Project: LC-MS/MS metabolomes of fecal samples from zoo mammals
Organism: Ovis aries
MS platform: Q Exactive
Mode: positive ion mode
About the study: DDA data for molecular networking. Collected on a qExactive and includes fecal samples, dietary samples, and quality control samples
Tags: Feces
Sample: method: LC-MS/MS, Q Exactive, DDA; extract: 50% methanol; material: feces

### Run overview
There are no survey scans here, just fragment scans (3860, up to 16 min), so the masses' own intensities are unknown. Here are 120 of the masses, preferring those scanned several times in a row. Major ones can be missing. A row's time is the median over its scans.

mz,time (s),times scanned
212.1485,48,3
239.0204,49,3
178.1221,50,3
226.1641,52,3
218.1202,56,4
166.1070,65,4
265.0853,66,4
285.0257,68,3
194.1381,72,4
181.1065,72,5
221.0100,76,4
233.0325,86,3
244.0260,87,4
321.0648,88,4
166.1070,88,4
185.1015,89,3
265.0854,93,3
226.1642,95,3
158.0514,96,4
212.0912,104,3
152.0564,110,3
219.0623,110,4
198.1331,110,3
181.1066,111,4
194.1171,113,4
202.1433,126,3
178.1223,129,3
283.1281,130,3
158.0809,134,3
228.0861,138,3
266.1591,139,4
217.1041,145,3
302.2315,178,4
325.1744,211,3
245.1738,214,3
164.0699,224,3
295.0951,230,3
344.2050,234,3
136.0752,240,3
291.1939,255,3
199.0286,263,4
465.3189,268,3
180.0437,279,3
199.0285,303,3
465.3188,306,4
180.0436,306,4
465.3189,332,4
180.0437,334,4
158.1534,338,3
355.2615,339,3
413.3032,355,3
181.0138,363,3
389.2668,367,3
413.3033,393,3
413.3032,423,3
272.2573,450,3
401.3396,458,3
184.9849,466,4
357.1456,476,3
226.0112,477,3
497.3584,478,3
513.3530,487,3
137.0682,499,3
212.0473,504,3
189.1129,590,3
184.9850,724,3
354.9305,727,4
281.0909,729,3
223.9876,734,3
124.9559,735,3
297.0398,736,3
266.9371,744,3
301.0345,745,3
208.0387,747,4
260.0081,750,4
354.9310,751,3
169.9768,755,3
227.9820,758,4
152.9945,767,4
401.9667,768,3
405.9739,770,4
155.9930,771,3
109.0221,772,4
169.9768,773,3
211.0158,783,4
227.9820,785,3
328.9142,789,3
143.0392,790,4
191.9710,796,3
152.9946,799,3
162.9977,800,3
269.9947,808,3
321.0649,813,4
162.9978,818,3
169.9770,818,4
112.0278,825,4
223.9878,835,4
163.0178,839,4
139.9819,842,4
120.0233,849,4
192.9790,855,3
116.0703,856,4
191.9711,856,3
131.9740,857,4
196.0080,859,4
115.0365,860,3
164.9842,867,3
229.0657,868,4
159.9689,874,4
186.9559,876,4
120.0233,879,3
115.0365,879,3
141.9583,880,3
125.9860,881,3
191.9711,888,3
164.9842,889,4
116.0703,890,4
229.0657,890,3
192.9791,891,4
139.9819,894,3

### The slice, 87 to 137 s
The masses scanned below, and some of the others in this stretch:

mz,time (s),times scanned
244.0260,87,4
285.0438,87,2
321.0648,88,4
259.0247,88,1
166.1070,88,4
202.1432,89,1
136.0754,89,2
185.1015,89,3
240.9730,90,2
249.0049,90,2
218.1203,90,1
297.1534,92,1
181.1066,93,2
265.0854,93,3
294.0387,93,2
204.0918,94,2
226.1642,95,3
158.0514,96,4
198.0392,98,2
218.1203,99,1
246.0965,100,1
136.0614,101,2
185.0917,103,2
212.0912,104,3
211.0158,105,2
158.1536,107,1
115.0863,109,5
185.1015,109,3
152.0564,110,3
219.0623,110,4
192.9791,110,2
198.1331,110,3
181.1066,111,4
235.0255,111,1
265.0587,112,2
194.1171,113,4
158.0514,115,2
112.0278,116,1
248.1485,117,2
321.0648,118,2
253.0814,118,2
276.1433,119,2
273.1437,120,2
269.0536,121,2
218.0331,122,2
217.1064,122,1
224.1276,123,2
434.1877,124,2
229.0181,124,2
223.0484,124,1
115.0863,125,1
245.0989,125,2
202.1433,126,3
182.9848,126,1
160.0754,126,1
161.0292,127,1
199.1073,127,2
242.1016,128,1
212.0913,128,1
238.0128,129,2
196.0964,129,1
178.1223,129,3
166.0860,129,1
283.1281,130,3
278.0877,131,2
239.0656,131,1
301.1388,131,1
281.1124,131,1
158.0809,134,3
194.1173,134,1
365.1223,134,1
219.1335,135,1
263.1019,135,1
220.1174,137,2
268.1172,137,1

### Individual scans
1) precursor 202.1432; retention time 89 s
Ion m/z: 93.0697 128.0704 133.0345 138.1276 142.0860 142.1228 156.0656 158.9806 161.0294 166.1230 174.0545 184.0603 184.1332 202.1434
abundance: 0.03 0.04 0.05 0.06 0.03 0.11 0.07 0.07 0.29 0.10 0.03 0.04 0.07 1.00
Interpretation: Ion formula probably C10H20NO3+.

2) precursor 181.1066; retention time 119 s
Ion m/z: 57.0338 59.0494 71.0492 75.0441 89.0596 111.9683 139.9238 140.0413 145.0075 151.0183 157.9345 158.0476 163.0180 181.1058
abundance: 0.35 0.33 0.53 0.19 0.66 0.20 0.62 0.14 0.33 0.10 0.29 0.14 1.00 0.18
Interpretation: Composition C7H17O5+; not identified further. A better scan would help confirm this.

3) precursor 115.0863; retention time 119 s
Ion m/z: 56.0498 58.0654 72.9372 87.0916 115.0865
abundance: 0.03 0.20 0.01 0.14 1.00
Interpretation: [M+H]+ of C5H10N2O; best candidate, uncertain: 1,3-Dimethyl-2-imidazolidinone, CN1CCN(C)C1=O. Confidence 0.68.
Assigned peaks:
56.0498 C3H6N+
58.0654 C3H8N+
87.0916 C4H11N2+
115.0865 C5H11N2O+ precursor
Candidates for C5H10N2O [M+H]+, with the chance of each:
1,3-Dimethyl-2-imidazolidinone, CN1CCN(C)C1=O, p=0.68
1-methylpiperazin-2-one, CN1CCNCC1=O, p=0.07
something else, p=0.25

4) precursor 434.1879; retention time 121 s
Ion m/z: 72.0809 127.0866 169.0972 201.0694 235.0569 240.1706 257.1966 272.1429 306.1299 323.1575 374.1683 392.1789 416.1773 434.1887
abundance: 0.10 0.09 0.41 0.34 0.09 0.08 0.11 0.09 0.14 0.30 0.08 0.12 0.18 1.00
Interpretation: C17H32N5O4S2+; most likely C17H31N5O4S2 as [M+H]+. No structure assigned. A better scan would help confirm this. Confidence 0.81.
Assigned peaks:
72.0809 C4H10N+
127.0866 C6H11N2O+
169.0972 C8H13N2O2+
240.1706 C12H22N3O2+
257.1966 C12H25N4O2+
272.1429 C12H22N3O2S+
306.1299 C12H24N3O2S2+
323.1575 C12H27N4O2S2+
374.1683 C15H28N5O2S2+
392.1789 C15H30N5O3S2+
416.1773 C17H30N5O3S2+
434.1887 C17H32N5O4S2+ precursor

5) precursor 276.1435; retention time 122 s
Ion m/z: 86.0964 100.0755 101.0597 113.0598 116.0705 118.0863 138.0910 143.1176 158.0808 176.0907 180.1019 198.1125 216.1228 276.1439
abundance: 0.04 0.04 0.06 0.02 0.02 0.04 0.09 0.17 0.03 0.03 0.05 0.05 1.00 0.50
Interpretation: Ion formula probably C12H22NO6+. A better scan would help confirm this. Confidence 0.71.
Assigned peaks:
86.0964 C5H12N+
101.0597 C5H9O2+
118.0863 C5H12NO2+
138.0910 C8H12NO+
180.1019 C10H14NO2+
198.1125 C10H16NO3+
216.1228 C10H18NO4+
276.1439 C12H22NO6+ precursor

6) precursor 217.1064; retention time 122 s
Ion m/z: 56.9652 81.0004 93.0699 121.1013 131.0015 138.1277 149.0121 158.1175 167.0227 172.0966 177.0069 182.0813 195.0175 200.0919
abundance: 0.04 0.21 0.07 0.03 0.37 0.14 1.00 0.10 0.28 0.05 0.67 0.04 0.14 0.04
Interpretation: Ion formula probably C10H17O5+. A better scan would help confirm this. Much of the strong signal is not assigned to this ion.

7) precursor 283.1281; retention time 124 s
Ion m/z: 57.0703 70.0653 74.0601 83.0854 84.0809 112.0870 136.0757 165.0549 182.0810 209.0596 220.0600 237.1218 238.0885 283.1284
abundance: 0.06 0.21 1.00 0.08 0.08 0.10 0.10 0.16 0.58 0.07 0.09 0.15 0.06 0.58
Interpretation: [M+H]+ of C13H18N2O5; a weak lead is Thr-Tyr, CC(O)C(N)C(=O)NC(Cc1ccc(O)cc1)C(=O)O or something close to it. Confidence 0.69. Class: Carboxylic acids and derivatives.
Assigned peaks:
57.0703 C4H9+
70.0653 C4H8N+
74.0601 C3H8NO+
83.0854 C6H11+
84.0809 C5H10N+
136.0757 C8H10NO+
165.0549 C9H9O3+
182.0810 C9H12NO3+
220.0600 C11H10NO4+
283.1284 C13H19N2O5+ precursor

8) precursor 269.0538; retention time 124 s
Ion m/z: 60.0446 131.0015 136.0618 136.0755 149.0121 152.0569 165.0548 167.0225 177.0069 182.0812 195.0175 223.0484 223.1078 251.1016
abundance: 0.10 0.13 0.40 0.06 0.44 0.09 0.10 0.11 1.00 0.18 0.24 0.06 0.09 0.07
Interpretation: Reads as metal adduct ion. A better scan would help confirm this. Confidence 0.75.

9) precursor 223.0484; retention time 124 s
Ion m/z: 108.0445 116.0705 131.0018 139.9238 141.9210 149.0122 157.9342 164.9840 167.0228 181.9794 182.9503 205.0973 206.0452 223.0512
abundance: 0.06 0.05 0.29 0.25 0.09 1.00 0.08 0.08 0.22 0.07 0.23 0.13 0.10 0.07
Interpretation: Reads as metal adduct ion. Confidence 0.50.

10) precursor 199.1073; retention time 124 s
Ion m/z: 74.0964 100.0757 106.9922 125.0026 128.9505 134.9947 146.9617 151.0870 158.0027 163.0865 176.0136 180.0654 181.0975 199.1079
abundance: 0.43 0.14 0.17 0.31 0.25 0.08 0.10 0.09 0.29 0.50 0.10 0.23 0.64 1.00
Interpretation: C9H15N2O3+; most likely C9H14N2O3 as [M+H]+. No structure assigned. Confidence 0.74.
Assigned peaks:
74.0964 C4H12N+
100.0757 C5H10NO+
151.0870 C8H11N2O+
163.0865 C9H11N2O+
181.0975 C9H13N2O2+
199.1079 C9H15N2O3+ precursor
Candidates for C9H14N2O3 [M+H]+, with the chance of each:
2-Methyl-3-(2',3',4'-trihydroxybutyl)pyrazine, Cc1nccnc1CC(O)C(O)CO, p=0.29
OCCc1cnc(CCO)c(CO)n1 (in silico), p=0.04
something else, p=0.67

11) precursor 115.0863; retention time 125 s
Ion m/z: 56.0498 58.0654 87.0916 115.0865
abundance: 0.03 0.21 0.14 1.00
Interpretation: [M+H]+ of C5H10N2O; best candidate, uncertain: 1,3-Dimethyl-2-imidazolidinone, CN1CCN(C)C1=O. Confidence 0.68.
Assigned peaks:
56.0498 C3H6N+
58.0654 C3H8N+
87.0916 C4H11N2+
115.0865 C5H11N2O+ precursor
Candidates for C5H10N2O [M+H]+, with the chance of each:
1,3-Dimethyl-2-imidazolidinone, CN1CCN(C)C1=O, p=0.68
1-methylpiperazin-2-one, CN1CCNCC1=O, p=0.07
something else, p=0.25

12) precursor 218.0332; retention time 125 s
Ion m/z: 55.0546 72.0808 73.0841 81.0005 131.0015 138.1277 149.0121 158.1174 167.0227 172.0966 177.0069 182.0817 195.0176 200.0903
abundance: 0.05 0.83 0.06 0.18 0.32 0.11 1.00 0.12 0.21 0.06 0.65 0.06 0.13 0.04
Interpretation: Reads as metal adduct ion. A better scan would help confirm this. Confidence 0.82.

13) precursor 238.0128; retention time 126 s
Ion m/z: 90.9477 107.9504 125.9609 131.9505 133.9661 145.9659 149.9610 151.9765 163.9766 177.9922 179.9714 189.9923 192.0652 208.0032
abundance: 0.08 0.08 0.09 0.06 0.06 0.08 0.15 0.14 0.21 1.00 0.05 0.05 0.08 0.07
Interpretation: Reads as inorganic or metal-containing ion. Confidence 0.80.

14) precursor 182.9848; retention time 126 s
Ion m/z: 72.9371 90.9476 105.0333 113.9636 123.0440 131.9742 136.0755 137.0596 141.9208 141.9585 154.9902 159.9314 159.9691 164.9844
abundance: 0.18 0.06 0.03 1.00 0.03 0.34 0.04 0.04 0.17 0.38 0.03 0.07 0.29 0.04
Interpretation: Reads as inorganic or metal-containing ion. Confidence 0.80.

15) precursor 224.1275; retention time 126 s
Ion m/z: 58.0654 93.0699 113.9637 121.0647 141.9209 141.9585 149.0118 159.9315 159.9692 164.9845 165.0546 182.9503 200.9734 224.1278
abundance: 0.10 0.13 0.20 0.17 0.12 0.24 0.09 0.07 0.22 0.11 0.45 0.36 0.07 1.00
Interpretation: Composition C12H18NO3+; not identified further. A better scan would help confirm this.

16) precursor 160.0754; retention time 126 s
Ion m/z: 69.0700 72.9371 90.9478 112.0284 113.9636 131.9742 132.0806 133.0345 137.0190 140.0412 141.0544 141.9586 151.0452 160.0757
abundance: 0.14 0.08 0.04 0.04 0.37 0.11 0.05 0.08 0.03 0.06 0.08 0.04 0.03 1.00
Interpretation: Ion formula probably C10H10NO+. A better scan would help confirm this.

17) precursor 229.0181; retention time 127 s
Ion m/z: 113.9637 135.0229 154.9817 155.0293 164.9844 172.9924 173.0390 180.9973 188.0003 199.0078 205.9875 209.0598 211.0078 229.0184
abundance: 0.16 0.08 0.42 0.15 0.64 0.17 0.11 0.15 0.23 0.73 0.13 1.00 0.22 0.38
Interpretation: Probably not a sample metabolite as such: iron adduct ion, FeC5H17O4S+. A better scan would help confirm this. Confidence 0.87.

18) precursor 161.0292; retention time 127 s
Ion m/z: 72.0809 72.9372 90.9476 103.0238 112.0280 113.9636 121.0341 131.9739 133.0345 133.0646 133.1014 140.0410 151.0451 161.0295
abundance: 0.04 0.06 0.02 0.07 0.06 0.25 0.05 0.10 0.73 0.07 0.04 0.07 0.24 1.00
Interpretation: Mass differences fit CO to 133.0345.

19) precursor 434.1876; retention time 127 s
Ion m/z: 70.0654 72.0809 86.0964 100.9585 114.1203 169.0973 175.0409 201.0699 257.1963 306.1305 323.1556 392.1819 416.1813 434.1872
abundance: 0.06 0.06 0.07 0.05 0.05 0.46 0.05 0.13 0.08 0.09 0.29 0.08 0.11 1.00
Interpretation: Ion formula probably C17H32N5O4S2+. Confidence 0.64.
Assigned peaks:
70.0654 C4H8N+
72.0809 C4H10N+
86.0964 C5H12N+
169.0973 C8H13N2O2+
257.1963 C12H25N4O2+
306.1305 C12H24N3O2S2+
323.1556 C12H27N4O2S2+
434.1872 C17H32N5O4S2+ precursor

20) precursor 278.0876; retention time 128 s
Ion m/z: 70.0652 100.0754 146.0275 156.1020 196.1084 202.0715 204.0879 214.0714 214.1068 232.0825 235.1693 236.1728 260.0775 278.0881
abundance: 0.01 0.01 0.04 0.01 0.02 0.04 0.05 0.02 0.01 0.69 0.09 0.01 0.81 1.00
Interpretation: Ion formula probably C11H12N5O4+. Confidence 0.60.
Assigned peaks:
202.0715 C9H8N5O+
204.0879 C9H10N5O+
232.0825 C10H10N5O2+
260.0775 C11H10N5O3+
278.0881 C11H12N5O4+ precursor

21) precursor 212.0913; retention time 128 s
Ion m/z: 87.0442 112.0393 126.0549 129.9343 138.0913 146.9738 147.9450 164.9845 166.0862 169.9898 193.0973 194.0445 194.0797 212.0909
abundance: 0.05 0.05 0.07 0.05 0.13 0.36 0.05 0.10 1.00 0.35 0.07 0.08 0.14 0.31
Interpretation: Ion formula probably C10H14NO4+. Confidence 0.59.
Assigned peaks:
87.0442 C4H7O2+
112.0393 C5H6NO2+
126.0549 C6H8NO2+
138.0913 C8H12NO+
166.0862 C9H12NO2+
212.0909 C10H14NO4+ precursor

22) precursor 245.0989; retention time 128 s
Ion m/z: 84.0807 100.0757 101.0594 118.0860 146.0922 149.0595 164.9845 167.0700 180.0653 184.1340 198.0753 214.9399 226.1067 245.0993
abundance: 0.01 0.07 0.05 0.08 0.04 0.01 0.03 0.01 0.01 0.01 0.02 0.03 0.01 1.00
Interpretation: Fragments with one fitting formula: 146.0922 C5H12N3O2+, 101.0594 C5H9O2+, 84.0807 C5H10N+. Commonly read as 84.0807 (lysine or pipecolate immonium), though other structures fit.

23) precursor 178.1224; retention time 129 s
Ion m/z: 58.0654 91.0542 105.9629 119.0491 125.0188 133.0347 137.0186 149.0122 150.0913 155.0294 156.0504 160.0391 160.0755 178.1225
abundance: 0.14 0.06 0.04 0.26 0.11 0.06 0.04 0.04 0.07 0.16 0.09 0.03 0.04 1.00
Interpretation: Ion formula probably C11H16NO+.

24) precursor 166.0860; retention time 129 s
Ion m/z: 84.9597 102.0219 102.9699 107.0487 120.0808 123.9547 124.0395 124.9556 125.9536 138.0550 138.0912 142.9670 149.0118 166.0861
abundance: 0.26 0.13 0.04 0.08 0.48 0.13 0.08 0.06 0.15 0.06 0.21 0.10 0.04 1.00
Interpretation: C9H12NO2+; most likely C9H11NO2 as [M+H]+. No structure assigned. Confidence 0.71.
Assigned peaks:
107.0487 C7H7O+
120.0808 C8H10N+
124.0395 C6H6NO2+
138.0550 C7H8NO2+
138.0912 C8H12NO+
166.0861 C9H12NO2+ precursor

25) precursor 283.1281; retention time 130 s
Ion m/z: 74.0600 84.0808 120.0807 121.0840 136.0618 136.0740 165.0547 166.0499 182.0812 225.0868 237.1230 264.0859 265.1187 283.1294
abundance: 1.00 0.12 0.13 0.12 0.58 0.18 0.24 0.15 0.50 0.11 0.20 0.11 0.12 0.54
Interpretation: [M+H]+ of C13H18N2O5; a weak lead is Thr-Tyr, CC(O)C(N)C(=O)NC(Cc1ccc(O)cc1)C(=O)O or something close to it. Confidence 0.56. Class: Carboxylic acids and derivatives.
Assigned peaks:
74.0600 C3H8NO+
84.0808 C5H10N+
120.0807 C8H10N+
165.0547 C9H9O3+
166.0499 C8H8NO3+
182.0812 C9H12NO3+
225.0868 C10H13N2O4+
237.1230 C12H17N2O3+
265.1187 C13H17N2O4+
283.1294 C13H19N2O5+ precursor

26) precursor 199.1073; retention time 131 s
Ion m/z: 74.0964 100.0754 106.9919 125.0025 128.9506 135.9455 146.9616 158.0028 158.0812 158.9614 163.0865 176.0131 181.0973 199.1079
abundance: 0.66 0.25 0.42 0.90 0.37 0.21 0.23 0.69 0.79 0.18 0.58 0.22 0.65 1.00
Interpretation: Ion formula probably C9H15N2O3+.

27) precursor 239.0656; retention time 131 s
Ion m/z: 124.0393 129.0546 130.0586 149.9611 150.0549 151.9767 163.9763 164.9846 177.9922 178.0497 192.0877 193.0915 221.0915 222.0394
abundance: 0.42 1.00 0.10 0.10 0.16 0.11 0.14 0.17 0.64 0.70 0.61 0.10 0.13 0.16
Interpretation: Mass differences fit NH3 to 222.0394. Fragments with one fitting formula: 129.0546 C6H9O3+, 124.0393 C6H6NO2+.

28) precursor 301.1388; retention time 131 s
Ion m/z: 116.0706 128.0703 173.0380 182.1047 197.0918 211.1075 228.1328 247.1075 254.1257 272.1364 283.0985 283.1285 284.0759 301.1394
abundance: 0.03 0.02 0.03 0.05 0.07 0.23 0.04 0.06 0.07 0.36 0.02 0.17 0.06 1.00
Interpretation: C13H21N2O6+; most likely C13H20N2O6 as [M+H]+. No structure assigned. Confidence 0.74.
Assigned peaks:
116.0706 C5H10NO2+
128.0703 C6H10NO2+
182.1047 C9H14N2O2+•
197.0918 C9H13N2O3+
211.1075 C10H15N2O3+
247.1075 C13H15N2O3+
254.1257 C12H18N2O4+•
272.1364 C12H20N2O5+•
283.1285 C13H19N2O5+
301.1394 C13H21N2O6+ precursor

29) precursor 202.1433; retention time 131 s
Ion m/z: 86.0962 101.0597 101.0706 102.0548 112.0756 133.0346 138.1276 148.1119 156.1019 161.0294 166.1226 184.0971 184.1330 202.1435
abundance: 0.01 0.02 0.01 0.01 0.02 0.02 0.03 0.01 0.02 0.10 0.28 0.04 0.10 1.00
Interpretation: C10H20NO3+; most likely C10H19NO3 as [M+H]+. No structure assigned. Confidence 0.88.
Assigned peaks:
86.0962 C5H12N+
101.0597 C5H9O2+
102.0548 C4H8NO2+
112.0756 C6H10NO+
138.1276 C9H16N+
148.1119 C10H14N+
156.1019 C8H14NO2+
166.1226 C10H16NO+
184.1330 C10H18NO2+
202.1435 C10H20NO3+ precursor

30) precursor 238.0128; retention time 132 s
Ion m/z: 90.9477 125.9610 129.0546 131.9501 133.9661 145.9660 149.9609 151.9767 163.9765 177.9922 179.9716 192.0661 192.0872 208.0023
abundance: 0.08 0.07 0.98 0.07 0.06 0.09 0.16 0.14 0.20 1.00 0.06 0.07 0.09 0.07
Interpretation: Reads as inorganic or metal-containing ion. Confidence 0.80.

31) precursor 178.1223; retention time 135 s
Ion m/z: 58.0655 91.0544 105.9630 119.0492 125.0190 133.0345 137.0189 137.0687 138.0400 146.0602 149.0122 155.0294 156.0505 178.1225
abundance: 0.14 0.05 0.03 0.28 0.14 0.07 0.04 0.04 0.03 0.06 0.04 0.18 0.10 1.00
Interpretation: Ion formula probably C11H16NO+.

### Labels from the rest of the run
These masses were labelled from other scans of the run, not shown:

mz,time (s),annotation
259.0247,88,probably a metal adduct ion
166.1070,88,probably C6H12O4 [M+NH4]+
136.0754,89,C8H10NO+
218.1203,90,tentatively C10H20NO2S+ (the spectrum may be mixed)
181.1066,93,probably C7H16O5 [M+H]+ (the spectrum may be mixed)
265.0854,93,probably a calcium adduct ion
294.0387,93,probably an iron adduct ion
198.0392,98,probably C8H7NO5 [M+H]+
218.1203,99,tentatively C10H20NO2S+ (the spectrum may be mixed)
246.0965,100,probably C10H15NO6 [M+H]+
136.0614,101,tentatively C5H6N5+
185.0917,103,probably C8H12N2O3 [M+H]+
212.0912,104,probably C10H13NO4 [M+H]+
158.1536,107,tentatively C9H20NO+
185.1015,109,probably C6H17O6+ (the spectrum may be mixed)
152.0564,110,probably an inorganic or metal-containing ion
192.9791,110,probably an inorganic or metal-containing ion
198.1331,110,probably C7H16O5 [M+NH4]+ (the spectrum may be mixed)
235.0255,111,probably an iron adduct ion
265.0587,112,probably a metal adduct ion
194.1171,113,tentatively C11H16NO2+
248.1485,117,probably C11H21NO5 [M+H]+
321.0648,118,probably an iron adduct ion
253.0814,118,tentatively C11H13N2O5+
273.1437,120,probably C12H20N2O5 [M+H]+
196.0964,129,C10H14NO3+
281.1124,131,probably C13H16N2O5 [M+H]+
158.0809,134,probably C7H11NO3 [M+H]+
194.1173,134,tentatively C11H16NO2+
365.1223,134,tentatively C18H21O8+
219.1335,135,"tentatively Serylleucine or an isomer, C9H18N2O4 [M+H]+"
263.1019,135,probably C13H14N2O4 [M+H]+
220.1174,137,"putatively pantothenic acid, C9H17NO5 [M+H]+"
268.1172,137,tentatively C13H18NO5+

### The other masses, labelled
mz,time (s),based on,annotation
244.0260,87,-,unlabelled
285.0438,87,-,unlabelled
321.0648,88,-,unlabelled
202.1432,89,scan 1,tentatively C10H20NO3+
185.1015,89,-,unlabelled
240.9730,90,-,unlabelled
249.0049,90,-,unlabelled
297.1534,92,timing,probably [2M+H]+ of the molecule that gives 166.1070 (C6H12O4)
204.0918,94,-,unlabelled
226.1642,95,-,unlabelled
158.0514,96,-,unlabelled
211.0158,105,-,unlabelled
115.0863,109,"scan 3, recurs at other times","tentatively 1,3-Dimethyl-2-imidazolidinone, C5H10N2O [M+H]+ (perhaps background, or a peak's tail)"
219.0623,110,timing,probably [M+K]+ of the molecule that gives 198.1331 (C7H16O5)
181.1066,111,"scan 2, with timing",probably [M+H]+ of the molecule that gives 198.1331 (C7H16O5)
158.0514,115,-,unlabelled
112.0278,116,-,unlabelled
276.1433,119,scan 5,tentatively C12H22NO6+
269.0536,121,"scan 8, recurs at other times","probably a metal adduct ion (perhaps background, or a peak's tail)"
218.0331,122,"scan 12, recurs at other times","probably a metal adduct ion (perhaps background, or a peak's tail)"
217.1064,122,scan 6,tentatively C10H17O5+ (the spectrum may be mixed)
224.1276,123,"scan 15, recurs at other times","probably C12H18NO3+ (perhaps background, or a peak's tail)"
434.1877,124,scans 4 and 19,probably C17H31N5O4S2 [M+H]+
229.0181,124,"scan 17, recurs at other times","probably an iron adduct ion (perhaps background, or a peak's tail)"
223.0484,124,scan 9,probably a metal adduct ion
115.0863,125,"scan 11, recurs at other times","tentatively 1,3-Dimethyl-2-imidazolidinone, C5H10N2O [M+H]+ (perhaps background, or a peak's tail)"
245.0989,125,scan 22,unlabelled
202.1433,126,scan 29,probably C10H19NO3 [M+H]+
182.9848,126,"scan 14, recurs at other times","probably an inorganic or metal-containing ion (perhaps background, or a peak's tail)"
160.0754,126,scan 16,tentatively C10H10NO+
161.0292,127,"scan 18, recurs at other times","unlabelled (perhaps background, or a peak's tail)"
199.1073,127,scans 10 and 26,probably C9H14N2O3 [M+H]+
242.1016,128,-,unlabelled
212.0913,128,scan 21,tentatively C10H14NO4+
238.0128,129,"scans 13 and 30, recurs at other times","probably an inorganic or metal-containing ion (perhaps background, or a peak's tail)"
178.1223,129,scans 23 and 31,tentatively C11H16NO+
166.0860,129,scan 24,probably C9H11NO2 [M+H]+
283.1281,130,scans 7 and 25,"tentatively Thr-Tyr or an isomer, C13H18N2O5 [M+H]+"
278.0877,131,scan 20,tentatively C11H12N5O4+
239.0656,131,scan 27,unlabelled
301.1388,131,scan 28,probably C13H20N2O6 [M+H]+

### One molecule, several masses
- At 88 s, 2 masses probably come from one molecule, C6H12O4: 166.1070 [M+NH4]+ and 297.1534 [2M+H]+.
- At 110 s, 3 masses probably come from one molecule, C7H16O5: 198.1331 [M+NH4]+, 181.1066 [M+H]+ and 219.0623 [M+K]+.